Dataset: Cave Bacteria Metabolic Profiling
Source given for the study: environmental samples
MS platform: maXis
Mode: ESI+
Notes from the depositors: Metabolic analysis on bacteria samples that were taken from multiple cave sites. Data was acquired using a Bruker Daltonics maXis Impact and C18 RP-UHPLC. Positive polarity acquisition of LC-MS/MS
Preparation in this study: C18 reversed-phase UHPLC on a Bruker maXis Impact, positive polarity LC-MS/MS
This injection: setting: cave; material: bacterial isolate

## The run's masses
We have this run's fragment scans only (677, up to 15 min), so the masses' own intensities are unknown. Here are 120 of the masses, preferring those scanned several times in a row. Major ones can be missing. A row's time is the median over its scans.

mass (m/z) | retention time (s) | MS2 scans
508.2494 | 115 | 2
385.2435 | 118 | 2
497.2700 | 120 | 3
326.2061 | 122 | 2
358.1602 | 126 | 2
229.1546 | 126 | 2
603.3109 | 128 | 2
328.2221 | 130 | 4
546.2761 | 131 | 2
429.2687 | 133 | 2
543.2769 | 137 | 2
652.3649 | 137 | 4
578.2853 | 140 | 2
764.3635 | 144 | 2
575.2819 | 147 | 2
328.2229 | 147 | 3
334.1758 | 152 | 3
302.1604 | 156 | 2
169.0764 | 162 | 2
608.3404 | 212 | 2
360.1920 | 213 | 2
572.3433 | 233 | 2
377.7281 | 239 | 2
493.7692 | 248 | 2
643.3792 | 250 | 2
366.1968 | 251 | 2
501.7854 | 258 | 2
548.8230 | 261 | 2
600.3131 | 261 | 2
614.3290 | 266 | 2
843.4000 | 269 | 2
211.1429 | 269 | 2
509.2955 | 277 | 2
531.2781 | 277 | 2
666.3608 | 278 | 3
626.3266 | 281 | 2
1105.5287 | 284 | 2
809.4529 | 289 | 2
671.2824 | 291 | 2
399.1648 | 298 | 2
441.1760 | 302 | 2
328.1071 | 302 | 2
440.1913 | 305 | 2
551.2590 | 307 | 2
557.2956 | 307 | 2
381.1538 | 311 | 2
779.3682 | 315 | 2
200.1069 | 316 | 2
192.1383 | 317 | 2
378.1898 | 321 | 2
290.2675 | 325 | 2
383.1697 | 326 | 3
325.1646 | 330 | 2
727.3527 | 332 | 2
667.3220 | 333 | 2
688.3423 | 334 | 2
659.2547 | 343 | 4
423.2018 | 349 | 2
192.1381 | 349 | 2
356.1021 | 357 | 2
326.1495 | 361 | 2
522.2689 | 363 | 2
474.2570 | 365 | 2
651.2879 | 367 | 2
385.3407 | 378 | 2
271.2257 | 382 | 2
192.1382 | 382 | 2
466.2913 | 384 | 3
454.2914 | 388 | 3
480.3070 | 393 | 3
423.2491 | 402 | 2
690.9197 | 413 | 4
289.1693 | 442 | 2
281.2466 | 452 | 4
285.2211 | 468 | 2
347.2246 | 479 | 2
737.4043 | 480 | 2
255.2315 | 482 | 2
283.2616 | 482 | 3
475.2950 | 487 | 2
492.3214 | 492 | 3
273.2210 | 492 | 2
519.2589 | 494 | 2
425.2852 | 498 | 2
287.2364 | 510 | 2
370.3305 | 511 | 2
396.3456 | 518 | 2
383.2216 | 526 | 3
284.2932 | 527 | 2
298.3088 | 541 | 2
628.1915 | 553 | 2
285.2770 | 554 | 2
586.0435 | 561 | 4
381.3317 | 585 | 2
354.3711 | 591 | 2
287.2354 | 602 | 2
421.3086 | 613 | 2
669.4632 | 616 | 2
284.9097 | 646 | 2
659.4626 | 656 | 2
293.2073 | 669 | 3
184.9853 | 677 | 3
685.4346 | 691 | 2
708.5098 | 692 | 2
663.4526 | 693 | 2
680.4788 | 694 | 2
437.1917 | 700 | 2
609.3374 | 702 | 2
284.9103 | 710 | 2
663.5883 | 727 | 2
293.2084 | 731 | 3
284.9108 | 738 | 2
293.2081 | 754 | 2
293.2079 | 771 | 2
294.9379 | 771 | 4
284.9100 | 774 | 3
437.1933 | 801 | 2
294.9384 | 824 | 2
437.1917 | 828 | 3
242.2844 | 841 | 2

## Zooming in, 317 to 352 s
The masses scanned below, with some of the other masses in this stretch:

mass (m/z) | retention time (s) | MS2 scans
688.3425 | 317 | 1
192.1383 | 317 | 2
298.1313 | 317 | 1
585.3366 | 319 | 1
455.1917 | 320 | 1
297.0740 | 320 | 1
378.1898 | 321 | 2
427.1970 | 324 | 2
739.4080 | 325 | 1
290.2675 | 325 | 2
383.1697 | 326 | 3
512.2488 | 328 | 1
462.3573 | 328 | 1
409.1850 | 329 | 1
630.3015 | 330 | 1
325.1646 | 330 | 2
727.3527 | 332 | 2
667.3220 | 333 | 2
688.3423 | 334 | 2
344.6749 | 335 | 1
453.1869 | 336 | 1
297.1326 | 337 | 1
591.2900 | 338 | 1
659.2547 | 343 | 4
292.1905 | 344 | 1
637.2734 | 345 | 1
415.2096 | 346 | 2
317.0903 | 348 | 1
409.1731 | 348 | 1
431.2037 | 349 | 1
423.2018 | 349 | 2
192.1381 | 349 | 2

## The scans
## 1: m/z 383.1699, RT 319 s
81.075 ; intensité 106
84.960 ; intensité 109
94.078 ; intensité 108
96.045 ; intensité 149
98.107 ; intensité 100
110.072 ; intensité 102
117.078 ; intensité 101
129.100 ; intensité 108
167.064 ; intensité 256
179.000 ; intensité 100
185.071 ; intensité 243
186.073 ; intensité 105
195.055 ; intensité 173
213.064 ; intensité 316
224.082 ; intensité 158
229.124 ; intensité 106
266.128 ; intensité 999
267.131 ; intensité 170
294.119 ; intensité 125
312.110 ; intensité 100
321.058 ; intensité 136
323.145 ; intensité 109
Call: [M+H]+ of C20H22N4O4; a weak lead is CC(NC(=O)C(NC(=O)c1cc2c(cn1)[nH]c1ccccc12)C(C)C)C(=O)O or something close to it. Likely class: Carboxylic acids and derivatives. A better scan would help confirm this.
Fragment ions:
- 96.045 C5H6NO+
- 110.072 C5H8N3+
- 185.071 C11H9N2O+
- 195.055 C12H7N2O+
- 224.082 C13H10N3O+
- 229.124 C15H17O2+
- 266.128 C16H16N3O+

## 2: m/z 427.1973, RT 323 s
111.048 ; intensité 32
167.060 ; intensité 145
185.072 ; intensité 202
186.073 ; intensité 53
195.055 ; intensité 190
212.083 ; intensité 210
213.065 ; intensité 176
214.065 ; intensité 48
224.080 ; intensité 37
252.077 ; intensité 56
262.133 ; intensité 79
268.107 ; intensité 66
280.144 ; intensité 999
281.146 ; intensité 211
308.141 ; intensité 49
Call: [M+H]+ of C22H26N4O5; a weak lead is CCC(C)C(NC(=O)c1cc2c(cn1)[nH]c1ccccc12)C(=O)NC(C(=O)O)C(C)O or something close to it. Likely class: Carboxylic acids and derivatives.
Fragment ions:
- 167.060 C11H7N2+
- 185.072 C11H9N2O+
- 195.055 C12H7N2O+
- 212.083 C12H10N3O+
- 213.065 C12H9N2O2+
- 252.077 C14H10N3O2+
- 262.133 C17H16N3+
- 268.107 C15H14N3O2+
- 280.144 C17H18N3O+
- 308.141 C18H18N3O2+

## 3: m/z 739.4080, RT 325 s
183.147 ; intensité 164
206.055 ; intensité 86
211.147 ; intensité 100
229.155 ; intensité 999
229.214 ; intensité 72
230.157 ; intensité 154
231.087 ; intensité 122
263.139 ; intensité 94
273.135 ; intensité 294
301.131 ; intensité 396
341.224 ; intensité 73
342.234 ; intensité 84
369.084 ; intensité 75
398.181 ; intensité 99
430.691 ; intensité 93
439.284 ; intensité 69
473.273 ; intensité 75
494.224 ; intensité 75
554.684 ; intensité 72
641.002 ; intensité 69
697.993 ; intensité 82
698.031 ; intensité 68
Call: Ion C37H55N8O8+, likely [M+H]+ of C37H54N8O8; structure open. A better scan would help confirm this.
Fragment ions:
- 211.147 C16H19+
- 342.234 C12H32N5O6+

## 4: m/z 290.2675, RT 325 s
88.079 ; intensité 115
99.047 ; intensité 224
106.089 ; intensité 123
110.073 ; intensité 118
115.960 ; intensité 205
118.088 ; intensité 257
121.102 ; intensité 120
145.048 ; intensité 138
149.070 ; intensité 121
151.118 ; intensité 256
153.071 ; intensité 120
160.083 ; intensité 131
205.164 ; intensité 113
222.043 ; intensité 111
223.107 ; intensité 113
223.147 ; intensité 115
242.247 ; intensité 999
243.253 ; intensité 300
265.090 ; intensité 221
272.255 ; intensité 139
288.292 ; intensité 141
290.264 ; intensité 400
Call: Tentative composition C16H36NO3+. A better scan would help confirm this. Some main peaks are unassigned, so the spectrum may be mixed.

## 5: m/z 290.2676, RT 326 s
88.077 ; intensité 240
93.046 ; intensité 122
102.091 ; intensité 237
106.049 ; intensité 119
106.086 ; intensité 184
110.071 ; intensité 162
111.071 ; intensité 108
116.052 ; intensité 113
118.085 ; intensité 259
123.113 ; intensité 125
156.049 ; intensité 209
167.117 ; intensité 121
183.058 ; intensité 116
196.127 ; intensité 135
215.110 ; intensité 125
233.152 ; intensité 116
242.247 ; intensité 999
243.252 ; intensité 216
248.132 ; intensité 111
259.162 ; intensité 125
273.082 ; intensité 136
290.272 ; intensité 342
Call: Tentative composition C16H36NO3+. A better scan would help confirm this.

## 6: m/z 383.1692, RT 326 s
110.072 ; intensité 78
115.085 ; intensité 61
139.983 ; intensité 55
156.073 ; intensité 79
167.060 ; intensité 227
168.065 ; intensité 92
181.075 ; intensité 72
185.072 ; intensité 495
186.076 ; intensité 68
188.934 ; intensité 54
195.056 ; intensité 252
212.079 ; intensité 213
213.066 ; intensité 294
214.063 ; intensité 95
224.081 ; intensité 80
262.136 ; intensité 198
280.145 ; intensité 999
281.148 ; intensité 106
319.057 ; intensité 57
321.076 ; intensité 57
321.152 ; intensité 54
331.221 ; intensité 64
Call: Tentative composition C20H23N4O4+.
Fragment ions:
- 110.072 C5H8N3+
- 115.085 C5H11N2O+
- 167.060 C11H7N2+
- 181.075 C12H9N2+
- 185.072 C11H9N2O+
- 195.056 C12H7N2O+
- 213.066 C12H9N2O2+
- 224.081 C13H10N3O+
- 262.136 C17H16N3+
- 280.145 C17H18N3O+

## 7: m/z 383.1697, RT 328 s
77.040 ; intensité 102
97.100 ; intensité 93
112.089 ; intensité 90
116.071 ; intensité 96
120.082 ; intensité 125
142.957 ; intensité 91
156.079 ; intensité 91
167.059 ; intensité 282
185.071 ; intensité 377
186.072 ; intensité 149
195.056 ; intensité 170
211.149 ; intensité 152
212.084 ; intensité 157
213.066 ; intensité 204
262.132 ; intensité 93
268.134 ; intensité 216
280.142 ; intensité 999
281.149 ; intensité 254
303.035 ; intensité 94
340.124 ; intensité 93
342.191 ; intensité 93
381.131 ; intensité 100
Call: Ion C20H23N4O4+, likely [M+H]+ of C20H22N4O4; structure open. A better scan would help confirm this.
Fragment ions:
- 77.040 C6H5+
- 97.100 C7H13+
- 116.071 C5H10NO2+
- 120.082 C8H10N+
- 167.059 C11H7N2+
- 185.071 C11H9N2O+
- 195.056 C12H7N2O+
- 211.149 C16H19+
- 213.066 C12H9N2O2+
- 268.134 C17H18NO2+
Candidates for C20H22N4O4 [M+H]+, with the chance of each:
- CC(NC(=O)C(NC(=O)c1cc2c(cn1)[nH]c1ccccc12)C(C)C)C(=O)O 47%
- other 53%

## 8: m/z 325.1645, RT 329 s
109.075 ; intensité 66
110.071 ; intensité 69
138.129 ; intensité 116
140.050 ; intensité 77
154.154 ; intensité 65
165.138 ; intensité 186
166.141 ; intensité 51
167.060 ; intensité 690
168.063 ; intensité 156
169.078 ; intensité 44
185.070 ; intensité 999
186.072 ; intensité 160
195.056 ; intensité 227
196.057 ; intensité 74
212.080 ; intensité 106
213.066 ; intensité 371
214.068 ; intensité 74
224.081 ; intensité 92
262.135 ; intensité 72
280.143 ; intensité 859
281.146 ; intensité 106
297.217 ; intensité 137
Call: Ion C18H21N4O2+, likely [M+H]+ of C18H20N4O2; structure open.
Fragment ions:
- 109.075 C6H9N2+
- 110.071 C5H8N3+
- 138.129 C9H16N+
- 140.050 C10H6N+
- 165.138 C10H17N2+
- 167.060 C11H7N2+
- 169.078 C11H9N2+
- 185.070 C11H9N2O+
- 195.056 C12H7N2O+
- 212.080 C12H10N3O+
- 213.066 C12H9N2O2+
- 224.081 C13H10N3O+
- 262.135 C17H16N3+
- 280.143 C17H18N3O+

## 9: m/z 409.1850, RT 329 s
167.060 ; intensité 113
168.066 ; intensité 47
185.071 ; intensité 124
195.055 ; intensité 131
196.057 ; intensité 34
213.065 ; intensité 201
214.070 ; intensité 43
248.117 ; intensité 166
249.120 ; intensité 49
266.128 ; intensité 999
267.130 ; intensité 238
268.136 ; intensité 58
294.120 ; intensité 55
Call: [M+H]+ of C22H24N4O4; a weak lead is CC(C)C(NC(=O)c1cc2c(cn1)[nH]c1ccccc12)C(=O)N1CCCC1C(=O)O or something close to it.
Fragment ions:
- 167.060 C11H7N2+
- 168.066 C8H10NO3+
- 185.071 C11H9N2O+
- 195.055 C12H7N2O+
- 213.065 C12H9N2O2+
- 248.117 C16H14N3+
- 266.128 C16H16N3O+

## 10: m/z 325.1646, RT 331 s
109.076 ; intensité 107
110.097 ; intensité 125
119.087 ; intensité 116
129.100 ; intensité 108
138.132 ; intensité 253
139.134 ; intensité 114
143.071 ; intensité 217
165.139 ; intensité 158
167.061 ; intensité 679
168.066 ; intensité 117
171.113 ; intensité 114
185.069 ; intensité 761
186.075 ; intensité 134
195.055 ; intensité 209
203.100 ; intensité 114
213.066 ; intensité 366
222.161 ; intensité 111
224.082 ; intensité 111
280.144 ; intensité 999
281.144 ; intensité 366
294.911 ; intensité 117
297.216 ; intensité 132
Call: Ion C18H21N4O2+, likely [M+H]+ of C18H20N4O2; structure open. A better scan would help confirm this.
Fragment ions:
- 109.076 C6H9N2+
- 110.097 C7H12N+
- 119.087 C9H11+
- 165.139 C10H17N2+
- 167.061 C11H7N2+
- 171.113 C8H15N2O2+
- 185.069 C11H9N2O+
- 195.055 C12H7N2O+
- 213.066 C12H9N2O2+
- 224.082 C13H10N3O+
- 280.144 C17H18N3O+
Candidates for C18H20N4O2 [M+H]+, with the chance of each:
- Lunresertib, Cc1cc2c(C(N)=O)c(N)n(-c3c(C)ccc(O)c3C)c2nc1C 17%
- other 83%

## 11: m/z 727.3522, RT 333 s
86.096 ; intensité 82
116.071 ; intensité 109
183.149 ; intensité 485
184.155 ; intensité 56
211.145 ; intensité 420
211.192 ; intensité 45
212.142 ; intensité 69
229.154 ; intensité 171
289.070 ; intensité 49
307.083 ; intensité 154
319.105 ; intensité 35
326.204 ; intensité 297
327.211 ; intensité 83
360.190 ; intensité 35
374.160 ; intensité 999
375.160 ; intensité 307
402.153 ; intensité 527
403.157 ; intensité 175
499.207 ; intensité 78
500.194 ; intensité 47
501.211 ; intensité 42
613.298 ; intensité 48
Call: Fragments with one fitting formula: 116.071 C5H10NO2+, 86.096 C5H12N+.

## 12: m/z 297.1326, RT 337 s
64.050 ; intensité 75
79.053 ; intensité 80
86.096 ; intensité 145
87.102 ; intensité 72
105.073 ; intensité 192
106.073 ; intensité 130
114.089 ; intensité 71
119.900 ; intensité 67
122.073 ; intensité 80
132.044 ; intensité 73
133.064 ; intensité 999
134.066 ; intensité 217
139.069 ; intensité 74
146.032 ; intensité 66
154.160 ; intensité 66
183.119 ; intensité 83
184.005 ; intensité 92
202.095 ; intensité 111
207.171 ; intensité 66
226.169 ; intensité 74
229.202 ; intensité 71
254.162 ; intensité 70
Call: Fragments with one fitting formula: 86.096 C5H12N+.

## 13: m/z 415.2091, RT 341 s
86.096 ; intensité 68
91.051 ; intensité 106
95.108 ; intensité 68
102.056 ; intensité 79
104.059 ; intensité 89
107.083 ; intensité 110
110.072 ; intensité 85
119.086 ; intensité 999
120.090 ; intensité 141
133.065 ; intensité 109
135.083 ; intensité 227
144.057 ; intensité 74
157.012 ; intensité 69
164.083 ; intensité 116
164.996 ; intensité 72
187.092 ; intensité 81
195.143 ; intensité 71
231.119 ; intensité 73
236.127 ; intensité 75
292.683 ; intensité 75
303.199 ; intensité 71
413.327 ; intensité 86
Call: Ion C22H32NaO6+, likely [M+Na]+ of C22H32O6; structure open. A better scan would help confirm this.
Fragment ions:
- 119.086 C9H11+
- 133.065 C9H9O+
- 231.119 C9H20NaO5+
- 303.199 C19H27O3+
Candidates for C22H32O6 [M+Na]+, with the chance of each:
- CC(=O)OC1(C)C(OC(=O)C2(C)OC2C)CCC2(C)CC(=O)C(=C(C)C)CC21 24%
- other 76%

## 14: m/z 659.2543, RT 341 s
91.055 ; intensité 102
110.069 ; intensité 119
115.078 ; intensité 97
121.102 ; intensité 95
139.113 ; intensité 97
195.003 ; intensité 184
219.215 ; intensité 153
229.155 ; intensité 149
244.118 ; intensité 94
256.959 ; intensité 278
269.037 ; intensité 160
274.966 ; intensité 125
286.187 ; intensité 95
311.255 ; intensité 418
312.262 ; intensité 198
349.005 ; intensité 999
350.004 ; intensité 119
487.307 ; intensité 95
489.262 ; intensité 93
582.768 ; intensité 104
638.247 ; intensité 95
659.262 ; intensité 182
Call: Fragments with one fitting formula: 121.102 C9H13+.

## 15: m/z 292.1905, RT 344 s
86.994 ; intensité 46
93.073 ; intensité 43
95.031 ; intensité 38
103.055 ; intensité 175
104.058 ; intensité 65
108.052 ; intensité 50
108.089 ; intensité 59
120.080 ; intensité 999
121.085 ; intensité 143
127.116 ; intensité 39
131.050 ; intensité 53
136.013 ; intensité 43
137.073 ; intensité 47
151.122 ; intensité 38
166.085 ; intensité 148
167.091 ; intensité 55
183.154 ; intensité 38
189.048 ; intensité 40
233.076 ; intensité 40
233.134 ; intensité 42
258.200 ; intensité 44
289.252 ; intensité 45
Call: [M+H]+ of C17H25NO3; a weak lead is Phe-C8:0, CCCCCCCC(=O)NC(Cc1ccccc1)C(=O)O or something close to it. Likely class: Carboxylic acids and derivatives.
Fragment ions:
- 103.055 C8H7+
- 120.080 C8H10N+
- 131.050 C9H7O+
- 166.085 C9H12NO2+
Candidates for C17H25NO3 [M+H]+, with the chance of each:
- Phe-C8:0, CCCCCCCC(=O)NC(Cc1ccccc1)C(=O)O 23%
- 2-[(3-ethyl-4-methylpentanoyl)amino]-3-phenylpropanoic acid, CCC(CC(=O)NC(Cc1ccccc1)C(=O)O)C(C)C 5%
- other 72%

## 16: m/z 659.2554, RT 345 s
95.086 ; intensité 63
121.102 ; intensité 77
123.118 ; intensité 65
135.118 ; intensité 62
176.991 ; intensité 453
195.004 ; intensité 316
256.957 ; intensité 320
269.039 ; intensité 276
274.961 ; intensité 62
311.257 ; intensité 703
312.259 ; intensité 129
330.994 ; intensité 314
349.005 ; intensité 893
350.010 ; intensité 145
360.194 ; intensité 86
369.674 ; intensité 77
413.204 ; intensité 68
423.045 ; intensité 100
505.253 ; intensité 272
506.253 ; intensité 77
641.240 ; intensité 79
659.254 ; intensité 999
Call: Fragments with one fitting formula: 135.118 C10H15+, 123.118 C9H15+.

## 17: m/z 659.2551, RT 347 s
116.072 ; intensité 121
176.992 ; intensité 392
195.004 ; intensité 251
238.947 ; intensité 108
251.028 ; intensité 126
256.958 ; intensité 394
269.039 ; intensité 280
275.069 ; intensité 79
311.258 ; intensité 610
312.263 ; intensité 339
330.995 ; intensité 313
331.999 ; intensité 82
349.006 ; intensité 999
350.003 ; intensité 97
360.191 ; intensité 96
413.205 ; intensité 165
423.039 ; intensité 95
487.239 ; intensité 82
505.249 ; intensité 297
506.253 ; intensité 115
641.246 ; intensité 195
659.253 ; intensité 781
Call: Neutral losses: H2O to 641.246. Fragments with one fitting formula: 116.072 C5H10NO2+.

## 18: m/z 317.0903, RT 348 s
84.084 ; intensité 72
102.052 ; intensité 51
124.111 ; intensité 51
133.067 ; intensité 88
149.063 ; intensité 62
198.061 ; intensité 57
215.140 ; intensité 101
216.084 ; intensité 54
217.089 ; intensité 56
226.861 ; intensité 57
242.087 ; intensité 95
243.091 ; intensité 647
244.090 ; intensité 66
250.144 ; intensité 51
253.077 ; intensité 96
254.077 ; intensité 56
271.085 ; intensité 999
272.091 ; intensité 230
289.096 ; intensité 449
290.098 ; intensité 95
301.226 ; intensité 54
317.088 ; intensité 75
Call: Tentative composition C17H14N2NaO3+. This ion alone may not settle the call.
Fragment ions:
- 253.077 C16H10N2Na+
- 271.085 C16H12N2NaO+
- 289.096 C16H14N2NaO2+
- 317.088 C17H14N2NaO3+ precursor

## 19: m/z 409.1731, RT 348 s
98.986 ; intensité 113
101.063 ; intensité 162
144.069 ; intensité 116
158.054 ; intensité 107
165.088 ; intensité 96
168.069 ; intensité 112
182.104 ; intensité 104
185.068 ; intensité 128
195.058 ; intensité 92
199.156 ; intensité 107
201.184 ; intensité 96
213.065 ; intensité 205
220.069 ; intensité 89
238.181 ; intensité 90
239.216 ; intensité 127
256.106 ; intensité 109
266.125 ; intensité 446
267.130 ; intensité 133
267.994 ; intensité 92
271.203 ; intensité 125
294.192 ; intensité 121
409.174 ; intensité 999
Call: Tentative composition C21H26N2NaO5+. This ion alone may not settle the call.
Fragment ions:
- 182.104 C6H16NO5+
- 185.068 C9H10N2NaO+
- 195.058 C12H7N2O+
- 409.174 C21H26N2NaO5+ precursor

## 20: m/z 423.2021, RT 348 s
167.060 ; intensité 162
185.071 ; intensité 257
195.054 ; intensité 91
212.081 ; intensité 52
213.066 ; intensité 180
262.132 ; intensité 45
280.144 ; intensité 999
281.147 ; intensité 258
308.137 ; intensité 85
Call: [M+H]+ of C23H26N4O4; a weak lead is CC(C)CC(NC(=O)c1cc2c(cn1)[nH]c1ccccc12)C(=O)N1CCCC1C(=O)O or something close to it. Likely class: Carboxylic acids and derivatives.
Fragment ions:
- 167.060 C11H7N2+
- 185.071 C11H9N2O+
- 195.054 C12H7N2O+
- 212.081 C12H10N3O+
- 213.066 C12H9N2O2+
- 280.144 C17H18N3O+
- 308.137 C18H18N3O2+

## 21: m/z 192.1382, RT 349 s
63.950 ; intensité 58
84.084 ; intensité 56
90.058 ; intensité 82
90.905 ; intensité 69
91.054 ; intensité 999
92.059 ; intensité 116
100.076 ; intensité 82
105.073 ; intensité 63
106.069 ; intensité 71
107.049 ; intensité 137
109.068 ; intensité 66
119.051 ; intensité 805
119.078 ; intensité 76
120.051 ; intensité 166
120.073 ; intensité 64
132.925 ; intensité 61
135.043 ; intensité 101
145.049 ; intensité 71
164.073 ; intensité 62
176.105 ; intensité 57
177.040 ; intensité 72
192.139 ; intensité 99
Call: Ion formula C12H18NO+; adduct and structure open. A better scan would help confirm this.
Fragment ions:
- 91.054 C7H7+
- 100.076 C5H10NO+
- 107.049 C7H7O+
- 119.051 C8H7O+
- 176.105 C11H14NO+
- 192.139 C12H18NO+ precursor

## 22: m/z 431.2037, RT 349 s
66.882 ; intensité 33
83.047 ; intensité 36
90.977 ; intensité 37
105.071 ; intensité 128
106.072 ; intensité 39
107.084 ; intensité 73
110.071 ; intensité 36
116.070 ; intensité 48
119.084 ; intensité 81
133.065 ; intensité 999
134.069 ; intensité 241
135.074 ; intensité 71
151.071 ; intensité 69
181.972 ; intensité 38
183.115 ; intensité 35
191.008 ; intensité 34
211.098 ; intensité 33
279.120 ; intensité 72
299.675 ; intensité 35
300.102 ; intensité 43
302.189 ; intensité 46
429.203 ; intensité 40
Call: Tentative composition C24H31O7+. A better scan would help confirm this.
Fragment ions:
- 105.071 C8H9+
- 107.084 C8H11+
- 133.065 C9H9O+
- 279.120 C15H19O5+

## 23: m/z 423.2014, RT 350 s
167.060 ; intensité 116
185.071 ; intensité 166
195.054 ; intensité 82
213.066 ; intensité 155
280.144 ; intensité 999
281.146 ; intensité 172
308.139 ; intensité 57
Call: [M+H]+ of C23H26N4O4; a weak lead is CC(C)CC(NC(=O)c1cc2c(cn1)[nH]c1ccccc12)C(=O)N1CCCC1C(=O)O or something close to it.
Fragment ions:
- 167.060 C11H7N2+
- 185.071 C11H9N2O+
- 213.066 C12H9N2O2+
- 280.144 C17H18N3O+
- 308.139 C18H18N3O2+

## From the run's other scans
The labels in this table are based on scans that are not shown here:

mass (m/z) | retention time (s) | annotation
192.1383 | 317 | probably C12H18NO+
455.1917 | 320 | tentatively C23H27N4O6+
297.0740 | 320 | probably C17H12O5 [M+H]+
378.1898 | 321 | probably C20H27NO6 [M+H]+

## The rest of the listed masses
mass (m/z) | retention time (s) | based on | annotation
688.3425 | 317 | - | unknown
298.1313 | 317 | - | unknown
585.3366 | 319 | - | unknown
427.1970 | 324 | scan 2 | tentatively CCC(C)C(NC(=O)c1cc2c(cn1)[nH]c1ccccc12)C(=O)NC(C(=O)O)C(C)O or an isomer, C22H26N4O5 [M+H]+
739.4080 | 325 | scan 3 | probably C37H54N8O8 [M+H]+
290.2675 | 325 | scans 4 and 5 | tentatively C16H36NO3+ (the spectrum may be mixed)
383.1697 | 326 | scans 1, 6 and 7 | tentatively CC(NC(=O)C(NC(=O)c1cc2c(cn1)[nH]c1ccccc12)C(C)C)C(=O)O or an isomer, C20H22N4O4 [M+H]+
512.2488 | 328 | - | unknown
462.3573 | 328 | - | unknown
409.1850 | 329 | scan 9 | tentatively CC(C)C(NC(=O)c1cc2c(cn1)[nH]c1ccccc12)C(=O)N1CCCC1C(=O)O or an isomer, C22H24N4O4 [M+H]+
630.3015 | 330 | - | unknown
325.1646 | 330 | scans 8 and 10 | probably C18H20N4O2 [M+H]+
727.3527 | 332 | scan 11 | unknown
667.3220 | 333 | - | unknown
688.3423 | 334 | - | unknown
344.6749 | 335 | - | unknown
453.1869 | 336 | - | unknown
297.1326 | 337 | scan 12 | unknown
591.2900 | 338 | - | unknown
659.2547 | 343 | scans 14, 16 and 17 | unknown
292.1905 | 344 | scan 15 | tentatively Phe-C8:0 or an isomer, C17H25NO3 [M+H]+
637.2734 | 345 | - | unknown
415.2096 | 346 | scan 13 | probably C22H32O6 [M+Na]+
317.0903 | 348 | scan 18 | tentatively C17H14N2NaO3+
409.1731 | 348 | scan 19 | tentatively C21H26N2NaO5+
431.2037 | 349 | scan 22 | tentatively C24H31O7+
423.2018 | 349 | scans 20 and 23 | tentatively CC(C)CC(NC(=O)c1cc2c(cn1)[nH]c1ccccc12)C(=O)N1CCCC1C(=O)O or an isomer, C23H26N4O4 [M+H]+
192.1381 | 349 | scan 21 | probably C12H18NO+